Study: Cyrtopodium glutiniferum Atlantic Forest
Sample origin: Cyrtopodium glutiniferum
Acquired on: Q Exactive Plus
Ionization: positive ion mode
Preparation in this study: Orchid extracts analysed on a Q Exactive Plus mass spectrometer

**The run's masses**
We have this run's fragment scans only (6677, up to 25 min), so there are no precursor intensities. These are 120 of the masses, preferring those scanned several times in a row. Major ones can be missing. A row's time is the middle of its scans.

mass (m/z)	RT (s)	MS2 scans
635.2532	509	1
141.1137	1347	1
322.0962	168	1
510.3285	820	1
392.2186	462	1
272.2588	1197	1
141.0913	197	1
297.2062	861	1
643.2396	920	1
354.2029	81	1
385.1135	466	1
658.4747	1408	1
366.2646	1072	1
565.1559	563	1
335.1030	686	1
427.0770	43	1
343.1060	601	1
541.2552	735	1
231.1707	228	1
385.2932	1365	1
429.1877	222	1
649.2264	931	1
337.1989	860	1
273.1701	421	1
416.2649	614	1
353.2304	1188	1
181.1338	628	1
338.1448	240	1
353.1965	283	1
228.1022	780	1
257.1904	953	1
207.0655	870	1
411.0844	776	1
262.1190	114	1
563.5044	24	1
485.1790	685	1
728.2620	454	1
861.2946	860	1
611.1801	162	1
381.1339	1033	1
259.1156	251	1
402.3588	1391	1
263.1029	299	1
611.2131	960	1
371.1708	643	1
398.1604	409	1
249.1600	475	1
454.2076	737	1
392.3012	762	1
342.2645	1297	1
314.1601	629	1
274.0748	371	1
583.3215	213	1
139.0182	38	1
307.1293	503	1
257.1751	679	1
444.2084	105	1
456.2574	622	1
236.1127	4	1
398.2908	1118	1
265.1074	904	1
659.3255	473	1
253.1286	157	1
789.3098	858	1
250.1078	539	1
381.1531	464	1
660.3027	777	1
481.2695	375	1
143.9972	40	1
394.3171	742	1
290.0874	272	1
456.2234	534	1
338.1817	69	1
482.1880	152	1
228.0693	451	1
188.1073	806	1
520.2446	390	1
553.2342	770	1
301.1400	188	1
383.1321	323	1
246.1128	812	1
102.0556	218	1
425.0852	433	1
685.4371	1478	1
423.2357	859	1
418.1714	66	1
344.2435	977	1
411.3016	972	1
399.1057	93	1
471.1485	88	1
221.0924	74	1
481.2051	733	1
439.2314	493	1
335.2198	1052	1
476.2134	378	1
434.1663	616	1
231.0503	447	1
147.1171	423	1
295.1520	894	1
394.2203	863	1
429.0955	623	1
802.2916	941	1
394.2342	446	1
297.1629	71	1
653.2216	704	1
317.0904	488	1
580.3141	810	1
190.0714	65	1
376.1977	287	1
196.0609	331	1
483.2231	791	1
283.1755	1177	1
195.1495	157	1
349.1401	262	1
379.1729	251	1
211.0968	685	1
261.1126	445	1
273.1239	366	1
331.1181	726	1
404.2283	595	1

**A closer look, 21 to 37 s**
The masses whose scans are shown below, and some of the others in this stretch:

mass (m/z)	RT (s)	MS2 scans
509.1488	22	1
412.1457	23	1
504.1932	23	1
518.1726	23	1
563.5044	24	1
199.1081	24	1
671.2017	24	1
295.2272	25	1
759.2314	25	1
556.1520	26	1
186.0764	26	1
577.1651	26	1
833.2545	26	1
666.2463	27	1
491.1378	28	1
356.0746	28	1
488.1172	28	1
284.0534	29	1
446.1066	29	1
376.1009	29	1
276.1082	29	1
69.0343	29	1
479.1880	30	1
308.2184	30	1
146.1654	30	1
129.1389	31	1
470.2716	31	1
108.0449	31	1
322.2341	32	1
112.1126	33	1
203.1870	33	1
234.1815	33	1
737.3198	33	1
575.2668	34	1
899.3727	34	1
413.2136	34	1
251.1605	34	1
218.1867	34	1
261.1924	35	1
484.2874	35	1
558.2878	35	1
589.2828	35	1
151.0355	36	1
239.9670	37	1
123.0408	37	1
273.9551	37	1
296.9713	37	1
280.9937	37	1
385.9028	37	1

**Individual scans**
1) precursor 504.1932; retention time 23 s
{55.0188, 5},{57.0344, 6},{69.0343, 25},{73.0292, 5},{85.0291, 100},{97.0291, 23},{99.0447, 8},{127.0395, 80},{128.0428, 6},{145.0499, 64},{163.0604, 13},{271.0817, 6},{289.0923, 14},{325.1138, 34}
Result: Likely formula C18H30O15 ([M+NH4]+, ion C18H34NO15+). Confidence 0.98.
Annotated peaks:
  m/z 55.0188 C3H3O+
  m/z 57.0344 C3H5O+
  m/z 69.0343 C4H5O+
  m/z 73.0292 C3H5O2+
  m/z 85.0291 C4H5O2+
  m/z 97.0291 C5H5O2+
  m/z 99.0447 C5H7O2+
  m/z 127.0395 C6H7O3+
  m/z 145.0499 C6H9O4+
  m/z 163.0604 C6H11O5+
  m/z 325.1138 C12H21O10+

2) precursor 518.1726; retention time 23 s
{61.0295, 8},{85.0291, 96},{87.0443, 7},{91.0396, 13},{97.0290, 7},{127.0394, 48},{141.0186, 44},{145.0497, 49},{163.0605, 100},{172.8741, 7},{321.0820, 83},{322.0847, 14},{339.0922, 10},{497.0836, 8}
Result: Likely formula C18H28O16 ([M+NH4]+, ion C18H32NO16+). Confidence 0.94.
Annotated peaks:
  m/z 61.0295 C2H5O2+
  m/z 85.0291 C4H5O2+
  m/z 87.0443 C4H7O2+
  m/z 91.0396 C3H7O3+
  m/z 97.0290 C5H5O2+
  m/z 127.0394 C6H7O3+
  m/z 141.0186 C6H5O4+
  m/z 145.0497 C6H9O4+
  m/z 163.0605 C6H11O5+

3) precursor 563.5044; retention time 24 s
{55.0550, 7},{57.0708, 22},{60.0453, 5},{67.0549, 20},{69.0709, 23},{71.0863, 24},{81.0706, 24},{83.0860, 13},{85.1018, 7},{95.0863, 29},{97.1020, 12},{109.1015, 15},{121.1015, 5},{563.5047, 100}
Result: Likely formula C36H68O5 ([M+H-H2O]+, ion C36H67O4+). Confidence 0.95. Class: Glycerolipids.
Annotated peaks:
  m/z 55.0550 C4H7+
  m/z 57.0708 C4H9+
  m/z 67.0549 C5H7+
  m/z 69.0709 C5H9+
  m/z 71.0863 C5H11+
  m/z 81.0706 C6H9+
  m/z 83.0860 C6H11+
  m/z 85.1018 C6H13+
  m/z 95.0863 C7H11+
  m/z 97.1020 C7H13+
  m/z 109.1015 C8H13+
  m/z 121.1015 C9H13+
  m/z 563.5047 C36H67O4+ precursor

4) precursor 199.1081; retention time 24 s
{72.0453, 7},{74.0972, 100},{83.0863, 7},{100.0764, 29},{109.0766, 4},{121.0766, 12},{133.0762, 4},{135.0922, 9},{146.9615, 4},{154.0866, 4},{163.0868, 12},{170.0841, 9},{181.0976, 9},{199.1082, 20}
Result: Likely formula C9H14N2O3 ([M+H]+, ion C9H15N2O3+). Confidence 0.87.
Annotated peaks:
  m/z 72.0453 C3H6NO+
  m/z 74.0972 C4H12N+
  m/z 83.0863 C6H11+
  m/z 100.0764 C5H10NO+ loss of C4H5NO2
  m/z 121.0766 C7H9N2+ loss of C2H6O3
  m/z 135.0922 C8H11N2+ loss of CH2O2 + H2O
  m/z 163.0868 C9H11N2O+ loss of 2 H2O
  m/z 181.0976 C9H13N2O2+ loss of H2O
  m/z 199.1082 C9H15N2O3+ precursor
Chance of each structure for C9H14N2O3 [M+H]+:
  2-Methyl-3-(2',3',4'-trihydroxybutyl)pyrazine, Cc1nccnc1CC(O)C(O)CO (28%)
  OCCc1cnc(CCO)c(CO)n1 (in silico) (5%)
  none of these (67%)

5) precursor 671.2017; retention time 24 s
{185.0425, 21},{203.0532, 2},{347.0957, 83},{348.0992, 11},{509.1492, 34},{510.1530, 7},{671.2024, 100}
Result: The ion is C24H40NaO20+. Confidence 0.99.
Annotated peaks:
  m/z 185.0425 C6H10NaO5+
  m/z 347.0957 C12H20NaO10+
  m/z 509.1492 C18H30NaO15+
  m/z 671.2024 C24H40NaO20+ precursor

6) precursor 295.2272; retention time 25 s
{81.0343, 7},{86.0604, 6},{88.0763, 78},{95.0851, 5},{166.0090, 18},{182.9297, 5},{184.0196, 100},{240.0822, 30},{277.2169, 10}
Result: Neutral losses: H2O to 277.2169. Small ions: 88.0763 C4H10NO+, 86.0604 C4H8NO+, 81.0343 C5H5O+. No formula scored well. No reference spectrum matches.

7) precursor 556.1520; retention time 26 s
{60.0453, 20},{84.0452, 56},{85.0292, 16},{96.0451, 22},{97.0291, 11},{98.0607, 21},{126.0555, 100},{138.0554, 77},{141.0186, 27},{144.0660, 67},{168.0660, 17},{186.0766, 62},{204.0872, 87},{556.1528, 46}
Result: The ion is C20H30NO17+. Confidence 0.97. Class: Organooxygen compounds.
Annotated peaks:
  m/z 60.0453 C2H6NO+
  m/z 84.0452 C4H6NO+
  m/z 85.0292 C4H5O2+
  m/z 96.0451 C5H6NO+
  m/z 97.0291 C5H5O2+
  m/z 98.0607 C5H8NO+
  m/z 126.0555 C6H8NO2+
  m/z 138.0554 C7H8NO2+
  m/z 141.0186 C6H5O4+
  m/z 144.0660 C6H10NO3+
  m/z 168.0660 C8H10NO3+
  m/z 186.0766 C8H12NO4+
  m/z 204.0872 C8H14NO5+
  m/z 556.1528 C20H30NO17+ precursor

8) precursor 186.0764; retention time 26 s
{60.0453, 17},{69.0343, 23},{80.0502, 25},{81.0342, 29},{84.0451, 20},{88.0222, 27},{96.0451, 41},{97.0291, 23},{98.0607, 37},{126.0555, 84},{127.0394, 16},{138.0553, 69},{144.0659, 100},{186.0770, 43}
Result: The ion is C8H12NO4+. Confidence 1.00.
Annotated peaks:
  m/z 60.0453 C2H6NO+
  m/z 69.0343 C4H5O+
  m/z 80.0502 C5H6N+
  m/z 81.0342 C5H5O+
  m/z 84.0451 C4H6NO+
  m/z 96.0451 C5H6NO+ loss of C3H6O3
  m/z 97.0291 C5H5O2+ loss of C3H7NO2
  m/z 98.0607 C5H8NO+ loss of C3H4O3
  m/z 126.0555 C6H8NO2+ loss of C2H4O2
  m/z 127.0394 C6H7O3+ loss of C2H5NO
  m/z 138.0553 C7H8NO2+ loss of CH4O2
  m/z 144.0659 C6H10NO3+ loss of C2H2O
  m/z 186.0770 C8H12NO4+ precursor

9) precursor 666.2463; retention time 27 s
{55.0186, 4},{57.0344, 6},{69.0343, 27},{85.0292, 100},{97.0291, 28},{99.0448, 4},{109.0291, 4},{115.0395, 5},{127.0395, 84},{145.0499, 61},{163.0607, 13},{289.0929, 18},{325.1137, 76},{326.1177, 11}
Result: The ion is C24H44NO20+. Confidence 1.00.
Annotated peaks:
  m/z 55.0186 C3H3O+
  m/z 57.0344 C3H5O+
  m/z 69.0343 C4H5O+
  m/z 85.0292 C4H5O2+
  m/z 97.0291 C5H5O2+
  m/z 99.0448 C5H7O2+
  m/z 115.0395 C5H7O3+
  m/z 127.0395 C6H7O3+
  m/z 145.0499 C6H9O4+
  m/z 163.0607 C6H11O5+
  m/z 289.0929 C12H17O8+
  m/z 325.1137 C12H21O10+

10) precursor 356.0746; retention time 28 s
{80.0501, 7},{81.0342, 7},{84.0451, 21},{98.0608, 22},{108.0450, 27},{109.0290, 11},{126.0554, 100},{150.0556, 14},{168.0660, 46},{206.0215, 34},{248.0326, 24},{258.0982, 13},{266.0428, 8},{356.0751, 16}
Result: The ion is C11H19NO10P+. Confidence 0.91. Class: Organooxygen compounds.
Annotated peaks:
  m/z 80.0501 C5H6N+
  m/z 81.0342 C5H5O+
  m/z 84.0451 C4H6NO+
  m/z 98.0608 C5H8NO+
  m/z 108.0450 C6H6NO+
  m/z 109.0290 C6H5O2+
  m/z 126.0554 C6H8NO2+
  m/z 150.0556 C8H8NO2+
  m/z 168.0660 C8H10NO3+
  m/z 206.0215 C6H9NO5P+
  m/z 248.0326 C8H11NO6P+
  m/z 258.0982 C11H16NO6+ loss of H3PO4
  m/z 356.0751 C11H19NO10P+ precursor

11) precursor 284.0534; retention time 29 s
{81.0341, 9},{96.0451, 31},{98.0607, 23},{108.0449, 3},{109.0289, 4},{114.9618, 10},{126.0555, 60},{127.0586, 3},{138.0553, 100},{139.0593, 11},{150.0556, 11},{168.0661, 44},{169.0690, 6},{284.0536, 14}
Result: The ion is C8H15NO8P+. Confidence 0.96.
Annotated peaks:
  m/z 81.0341 C5H5O+
  m/z 96.0451 C5H6NO+
  m/z 98.0607 C5H8NO+
  m/z 126.0555 C6H8NO2+
  m/z 138.0553 C7H8NO2+
  m/z 150.0556 C8H8NO2+
  m/z 284.0536 C8H15NO8P+ precursor

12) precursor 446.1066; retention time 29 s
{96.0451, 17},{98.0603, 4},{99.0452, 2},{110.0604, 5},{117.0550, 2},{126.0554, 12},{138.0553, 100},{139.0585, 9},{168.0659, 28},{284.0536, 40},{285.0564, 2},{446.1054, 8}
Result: The ion is C14H25NO13P+. Confidence 0.97. Class: Organooxygen compounds.
Annotated peaks:
  m/z 96.0451 C5H6NO+
  m/z 98.0603 C5H8NO+
  m/z 110.0604 C6H8NO+
  m/z 126.0554 C6H8NO2+
  m/z 138.0553 C7H8NO2+
  m/z 168.0659 C8H10NO3+
  m/z 284.0536 C8H15NO8P+
  m/z 446.1054 C14H25NO13P+ precursor
Chance of each structure for C14H26NO14P [M+H-H2O]+:
  beta-Galp-(1->4)-GlcpNAc6P, CC(=O)NC1C(O)OC(COP(=O)(O)O)C(OC2OC(CO)C(O)C(O)C2O)C1O (8%)
  beta-ManpNAc4P-(1->4)-Glcp, CC(=O)NC1C(OC2C(CO)OC(O)C(O)C2O)OC(CO)C(OP(=O)(O)O)C1O (6%)
  none of these (86%)

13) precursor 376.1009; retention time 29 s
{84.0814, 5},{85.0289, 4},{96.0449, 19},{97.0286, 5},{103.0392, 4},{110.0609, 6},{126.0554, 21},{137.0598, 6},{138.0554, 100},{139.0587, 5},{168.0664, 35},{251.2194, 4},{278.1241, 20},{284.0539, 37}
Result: Candidate ion formulas, none certain: C22H18NO3S+ 0.60; C11H23NO11P+ 0.27; C13H23KNO9+ 0.10. Assuming C22H18NO3S+: fragments: 284.0539 C19H10NS+, 168.0664 C8H10NO3+, 138.0554 C7H8NO2+, 137.0598 C8H9O2+, 126.0554 C6H8NO2+, 110.0609 C6H8NO+, 103.0392 C4H7O3+, 97.0286 C5H5O2+, 96.0449 C5H6NO+. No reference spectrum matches.

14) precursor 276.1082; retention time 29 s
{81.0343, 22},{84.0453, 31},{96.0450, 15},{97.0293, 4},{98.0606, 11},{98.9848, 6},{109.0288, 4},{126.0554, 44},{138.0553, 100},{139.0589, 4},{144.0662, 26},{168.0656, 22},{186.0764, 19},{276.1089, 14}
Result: The ion is C11H18NO7+. Confidence 1.00.
Annotated peaks:
  m/z 81.0343 C5H5O+
  m/z 84.0453 C4H6NO+
  m/z 96.0450 C5H6NO+
  m/z 97.0293 C5H5O2+
  m/z 98.0606 C5H8NO+
  m/z 109.0288 C6H5O2+
  m/z 126.0554 C6H8NO2+
  m/z 138.0553 C7H8NO2+
  m/z 144.0662 C6H10NO3+
  m/z 168.0656 C8H10NO3+
  m/z 186.0764 C8H12NO4+ loss of C3H6O3
  m/z 276.1089 C11H18NO7+ precursor

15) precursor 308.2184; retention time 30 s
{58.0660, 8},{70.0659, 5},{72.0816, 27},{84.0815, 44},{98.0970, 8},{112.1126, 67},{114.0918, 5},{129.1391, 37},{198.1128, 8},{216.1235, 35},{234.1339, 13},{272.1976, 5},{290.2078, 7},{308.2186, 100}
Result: Likely formula C13H29N3O5 ([M+H]+, ion C13H30N3O5+). Confidence 0.93.
Annotated peaks:
  m/z 58.0660 C3H8N+
  m/z 70.0659 C4H8N+
  m/z 72.0816 C4H10N+
  m/z 84.0815 C5H10N+
  m/z 98.0970 C6H12N+
  m/z 112.1126 C7H14N+
  m/z 114.0918 C6H12NO+
  m/z 129.1391 C7H17N2+
  m/z 198.1128 C10H16NO3+
  m/z 216.1235 C10H18NO4+
  m/z 234.1339 C10H20NO5+ loss of C3H10N2
  m/z 272.1976 C13H26N3O3+ loss of 2 H2O
  m/z 308.2186 C13H30N3O5+ precursor

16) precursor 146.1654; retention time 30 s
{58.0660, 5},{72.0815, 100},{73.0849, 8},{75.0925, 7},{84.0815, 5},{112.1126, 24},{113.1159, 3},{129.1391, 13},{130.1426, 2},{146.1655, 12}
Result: Neutral formula C7H19N3 ([M+H]+); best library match spermidine, SMILES NCCCCNCCCN.
Annotated peaks:
  m/z 58.0660 C3H8N+ loss of C4H12N2
  m/z 72.0815 C4H10N+ (piece *CCCCN)
  m/z 75.0925 C3H11N2+ loss of C4H9N
  m/z 129.1391 C7H17N2+ loss of NH3
  m/z 146.1655 C7H20N3+ precursor

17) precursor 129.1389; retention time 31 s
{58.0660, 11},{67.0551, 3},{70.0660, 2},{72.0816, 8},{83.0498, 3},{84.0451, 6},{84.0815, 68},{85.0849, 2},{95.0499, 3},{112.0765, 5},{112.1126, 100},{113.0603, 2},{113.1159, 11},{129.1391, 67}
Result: Comes out with scan 16, and together they fit one molecule, C7H19N3, as [M+H]+ there and [M+H-NH3]+ here. That would make the ion C7H17N2+.
Annotated peaks:
  m/z 58.0660 C3H8N+ loss of C4H9N
  m/z 72.0816 C4H10N+ loss of C3H7N
  m/z 84.0815 C5H10N+ loss of C2H7N
  m/z 112.1126 C7H14N+ loss of NH3
  m/z 129.1391 C7H17N2+ precursor

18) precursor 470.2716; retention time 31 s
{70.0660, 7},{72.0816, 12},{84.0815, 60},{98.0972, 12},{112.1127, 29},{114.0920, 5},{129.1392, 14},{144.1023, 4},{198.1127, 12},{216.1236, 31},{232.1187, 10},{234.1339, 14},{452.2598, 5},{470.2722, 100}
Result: Likely formula C19H39N3O10 ([M+H]+, ion C19H40N3O10+). Confidence 0.93.
Annotated peaks:
  m/z 70.0660 C4H8N+
  m/z 72.0816 C4H10N+
  m/z 84.0815 C5H10N+
  m/z 98.0972 C6H12N+
  m/z 112.1127 C7H14N+
  m/z 114.0920 C6H12NO+
  m/z 129.1392 C7H17N2+
  m/z 144.1023 C7H14NO2+
  m/z 198.1127 C10H16NO3+
  m/z 216.1236 C10H18NO4+
  m/z 232.1187 C10H18NO5+
  m/z 234.1339 C10H20NO5+
  m/z 470.2722 C19H40N3O10+ precursor
Chance of each structure for C19H39N3O10 [M+H]+:
  O=C(CNCCCCNCCCNCC(=O)C(O)C(O)C(O)CO)C(O)C(O)C(O)CO (11%)
  NCCCNCCCCNCC(=O)C(O)C(OC1OC(CO)C(O)C(O)C1O)C(O)CO (in silico) (3%)
  none of these (86%)

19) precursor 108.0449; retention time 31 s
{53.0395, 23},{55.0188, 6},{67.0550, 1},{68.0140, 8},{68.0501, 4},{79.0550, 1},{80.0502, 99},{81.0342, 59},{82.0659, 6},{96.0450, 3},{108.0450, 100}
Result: The ion is C6H6NO+. Confidence 0.99.
Annotated peaks:
  m/z 53.0395 C4H5+ loss of C2HNO
  m/z 55.0188 C3H3O+ loss of C3H3N
  m/z 68.0140 C3H2NO+ loss of C3H4
  m/z 80.0502 C5H6N+ loss of CO
  m/z 81.0342 C5H5O+ loss of HCN
  m/z 108.0450 C6H6NO+ precursor
Chance of each structure:
  3-amino-4-hydroxycyclohexa-2,5-dien-1-one, NC1=CC(=O)C=CC1O as [M+H-H2O]+ (12%)
  Pyridine-3-carbaldehyde, O=Cc1cccnc1 as [M+H]+ (5%)
  none of these (83%)

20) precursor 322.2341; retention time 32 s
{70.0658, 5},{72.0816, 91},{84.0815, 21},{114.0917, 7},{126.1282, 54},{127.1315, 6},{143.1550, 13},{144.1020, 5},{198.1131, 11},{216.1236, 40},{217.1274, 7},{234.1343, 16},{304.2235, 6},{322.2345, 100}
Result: Likely formula C14H31N3O5 ([M+H]+, ion C14H32N3O5+). Confidence 0.92.
Annotated peaks:
  m/z 70.0658 C4H8N+
  m/z 72.0816 C4H10N+
  m/z 84.0815 C5H10N+
  m/z 114.0917 C6H12NO+
  m/z 126.1282 C8H16N+
  m/z 143.1550 C8H19N2+
  m/z 144.1020 C7H14NO2+
  m/z 234.1343 C10H20NO5+ loss of C4H12N2
  m/z 322.2345 C14H32N3O5+ precursor
Chance of each structure for C14H31N3O5 [M+H]+:
  NCCCCNCCCCNCC(=O)C(O)C(O)C(O)CO (in silico) (8%)
  NCCCCNCCCCNCC1(O)OCC(O)C(O)C1O (in silico) (3%)
  none of these (89%)

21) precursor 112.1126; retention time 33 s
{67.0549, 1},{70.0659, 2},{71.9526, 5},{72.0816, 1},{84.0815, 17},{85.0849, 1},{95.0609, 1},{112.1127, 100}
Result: The ion is C7H14N+. May be an in-source fragment. Confidence 0.99.
Annotated peaks:
  m/z 70.0659 C4H8N+ loss of C3H6
  m/z 84.0815 C5H10N+ loss of C2H4
  m/z 112.1127 C7H14N+ precursor

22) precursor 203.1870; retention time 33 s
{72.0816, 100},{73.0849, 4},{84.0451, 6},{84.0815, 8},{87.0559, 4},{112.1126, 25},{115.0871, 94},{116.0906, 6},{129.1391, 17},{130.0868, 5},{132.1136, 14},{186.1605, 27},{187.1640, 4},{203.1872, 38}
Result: Likely formula C9H22N4O ([M+H]+, ion C9H23N4O+). Confidence 0.99.
Annotated peaks:
  m/z 72.0816 C4H10N+
  m/z 84.0451 C4H6NO+
  m/z 84.0815 C5H10N+
  m/z 112.1126 C7H14N+ loss of C2H9N3O
  m/z 115.0871 C5H11N2O+ loss of C4H12N2
  m/z 129.1391 C7H17N2+ loss of C2H6N2O
  m/z 132.1136 C5H14N3O+ loss of C4H9N
  m/z 186.1605 C9H20N3O+ loss of NH3
  m/z 203.1872 C9H23N4O+ precursor
Chance of each structure for C9H22N4O [M+H]+:
  NCCCCNCCCNC(=O)CN (in silico) (22%)
  none of these (78%)

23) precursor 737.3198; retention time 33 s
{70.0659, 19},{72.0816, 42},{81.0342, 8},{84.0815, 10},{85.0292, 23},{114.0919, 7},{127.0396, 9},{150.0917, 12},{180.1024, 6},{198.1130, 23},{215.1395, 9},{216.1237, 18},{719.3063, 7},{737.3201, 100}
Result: Likely formula C28H52N2O20 ([M+H]+, ion C28H53N2O20+). Confidence 0.93.
Annotated peaks:
  m/z 70.0659 C4H8N+
  m/z 72.0816 C4H10N+
  m/z 81.0342 C5H5O+
  m/z 84.0815 C5H10N+
  m/z 85.0292 C4H5O2+
  m/z 114.0919 C6H12NO+
  m/z 127.0396 C6H7O3+
  m/z 150.0917 C9H12NO+
  m/z 180.1024 C10H14NO2+
  m/z 198.1130 C10H16NO3+
  m/z 215.1395 C10H19N2O3+
  m/z 216.1237 C10H18NO4+
  m/z 737.3201 C28H53N2O20+ precursor

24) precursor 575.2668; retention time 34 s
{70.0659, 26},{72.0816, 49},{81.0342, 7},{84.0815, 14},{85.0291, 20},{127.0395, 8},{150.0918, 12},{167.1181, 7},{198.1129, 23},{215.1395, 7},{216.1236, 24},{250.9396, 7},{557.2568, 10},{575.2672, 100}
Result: Likely formula C22H42N2O15 ([M+H]+, ion C22H43N2O15+). Confidence 0.96.
Annotated peaks:
  m/z 70.0659 C4H8N+
  m/z 72.0816 C4H10N+
  m/z 81.0342 C5H5O+
  m/z 84.0815 C5H10N+
  m/z 85.0291 C4H5O2+
  m/z 127.0395 C6H7O3+
  m/z 150.0918 C9H12NO+
  m/z 167.1181 C9H15N2O+
  m/z 198.1129 C10H16NO3+
  m/z 215.1395 C10H19N2O3+
  m/z 216.1236 C10H18NO4+
  m/z 557.2568 C22H41N2O14+ loss of H2O
  m/z 575.2672 C22H43N2O15+ precursor

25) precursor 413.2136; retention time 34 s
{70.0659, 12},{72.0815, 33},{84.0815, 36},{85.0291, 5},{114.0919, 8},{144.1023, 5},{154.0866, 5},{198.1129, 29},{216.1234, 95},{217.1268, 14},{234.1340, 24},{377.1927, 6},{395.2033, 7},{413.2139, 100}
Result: Likely formula C16H32N2O10 ([M+H]+, ion C16H33N2O10+). Confidence 0.97. Class: Organooxygen compounds.
Annotated peaks:
  m/z 70.0659 C4H8N+
  m/z 72.0815 C4H10N+
  m/z 84.0815 C5H10N+
  m/z 85.0291 C4H5O2+
  m/z 114.0919 C6H12NO+
  m/z 144.1023 C7H14NO2+
  m/z 154.0866 C8H12NO2+
  m/z 198.1129 C10H16NO3+
  m/z 216.1234 C10H18NO4+
  m/z 234.1340 C10H20NO5+
  m/z 377.1927 C16H29N2O8+ loss of 2 H2O
  m/z 395.2033 C16H31N2O9+ loss of H2O
  m/z 413.2139 C16H33N2O10+ precursor

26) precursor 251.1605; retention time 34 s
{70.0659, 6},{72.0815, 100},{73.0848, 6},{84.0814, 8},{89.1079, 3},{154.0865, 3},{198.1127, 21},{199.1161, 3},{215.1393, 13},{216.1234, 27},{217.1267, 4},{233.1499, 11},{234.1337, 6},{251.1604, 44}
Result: Likely formula C10H22N2O5 ([M+H]+, ion C10H23N2O5+). Confidence 0.99.
Annotated peaks:
  m/z 70.0659 C4H8N+
  m/z 72.0815 C4H10N+
  m/z 84.0814 C5H10N+
  m/z 198.1127 C10H16NO3+ loss of 2 H2O + NH3
  m/z 215.1393 C10H19N2O3+ loss of 2 H2O
  m/z 216.1234 C10H18NO4+ loss of H2O + NH3
  m/z 251.1604 C10H23N2O5+ precursor
Chance of each structure for C10H22N2O5 [M+H]+:
  NCCCCNCC(=O)C(O)C(O)C(O)CO (in silico) (5%)
  NCCCCNC1C(O)OC(CO)C(O)C1O (in silico) (4%)
  NCCCCNCC1(O)OC(CO)C(O)C1O (in silico) (4%)
  NCCCCNC(C=O)C(O)C(O)C(O)CO (in silico) (3%)
  none of these (84%)

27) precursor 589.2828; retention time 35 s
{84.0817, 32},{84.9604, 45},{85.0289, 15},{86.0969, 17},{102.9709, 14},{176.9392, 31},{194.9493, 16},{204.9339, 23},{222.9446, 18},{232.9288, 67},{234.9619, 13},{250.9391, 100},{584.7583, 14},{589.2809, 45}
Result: Small ions: 86.0969 C5H12N+, 85.0289 C4H5O2+, 84.0817 C5H10N+. Commonly read as 86.0969 (leucine or isoleucine immonium), 84.0817 (lysine or pipecolate immonium), though other structures fit. No formula scored well. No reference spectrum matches.

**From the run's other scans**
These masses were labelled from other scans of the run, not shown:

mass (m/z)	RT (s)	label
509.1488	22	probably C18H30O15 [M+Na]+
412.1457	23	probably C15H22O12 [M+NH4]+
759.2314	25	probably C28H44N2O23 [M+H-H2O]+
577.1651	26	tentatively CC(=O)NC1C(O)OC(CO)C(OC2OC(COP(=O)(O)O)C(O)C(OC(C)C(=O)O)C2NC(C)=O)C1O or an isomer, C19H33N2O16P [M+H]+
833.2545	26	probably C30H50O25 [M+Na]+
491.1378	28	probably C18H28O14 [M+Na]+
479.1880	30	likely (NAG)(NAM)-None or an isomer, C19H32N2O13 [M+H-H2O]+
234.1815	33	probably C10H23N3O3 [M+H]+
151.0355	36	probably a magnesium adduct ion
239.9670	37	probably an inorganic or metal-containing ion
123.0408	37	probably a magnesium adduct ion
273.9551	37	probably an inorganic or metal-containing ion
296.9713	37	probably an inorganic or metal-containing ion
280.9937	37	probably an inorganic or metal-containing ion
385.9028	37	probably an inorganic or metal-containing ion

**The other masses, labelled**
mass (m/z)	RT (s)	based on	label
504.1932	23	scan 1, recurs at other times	probably C18H30O15 [M+NH4]+ (perhaps background, or a peak's tail)
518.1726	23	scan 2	probably C18H28O16 [M+NH4]+
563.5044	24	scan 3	probably C36H68O5 [M+H-H2O]+
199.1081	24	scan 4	probably C9H14N2O3 [M+H]+
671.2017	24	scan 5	C24H40NaO20+
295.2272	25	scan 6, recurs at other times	unknown (perhaps background, or a peak's tail)
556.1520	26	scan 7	C20H30NO17+
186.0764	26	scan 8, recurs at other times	C8H12NO4+ (perhaps background, or a peak's tail)
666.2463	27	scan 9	C24H44NO20+
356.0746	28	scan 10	C11H19NO10P+
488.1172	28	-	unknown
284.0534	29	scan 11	C8H15NO8P+
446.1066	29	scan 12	C14H25NO13P+
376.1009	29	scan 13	unknown
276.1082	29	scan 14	C11H18NO7+
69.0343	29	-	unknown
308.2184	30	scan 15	probably C13H29N3O5 [M+H]+
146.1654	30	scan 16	putatively spermidine, C7H19N3 [M+H]+
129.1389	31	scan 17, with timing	probably [M+H-NH3]+ of the molecule that gives 146.1654 (putatively spermidine)
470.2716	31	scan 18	probably C19H39N3O10 [M+H]+
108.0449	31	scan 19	C6H6NO+
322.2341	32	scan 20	probably C14H31N3O5 [M+H]+
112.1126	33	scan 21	C7H14N+
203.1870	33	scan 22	probably C9H22N4O [M+H]+
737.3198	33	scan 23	probably C28H52N2O20 [M+H]+
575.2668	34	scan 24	probably C22H42N2O15 [M+H]+
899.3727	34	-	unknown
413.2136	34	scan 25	probably C16H32N2O10 [M+H]+
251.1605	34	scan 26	probably C10H22N2O5 [M+H]+
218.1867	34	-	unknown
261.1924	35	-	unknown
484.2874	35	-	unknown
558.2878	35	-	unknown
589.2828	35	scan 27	unknown

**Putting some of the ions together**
- At 30 s, 2 masses probably come from one molecule, putatively spermidine (C7H19N3): 146.1654 [M+H]+ and 129.1389 [M+H-NH3]+.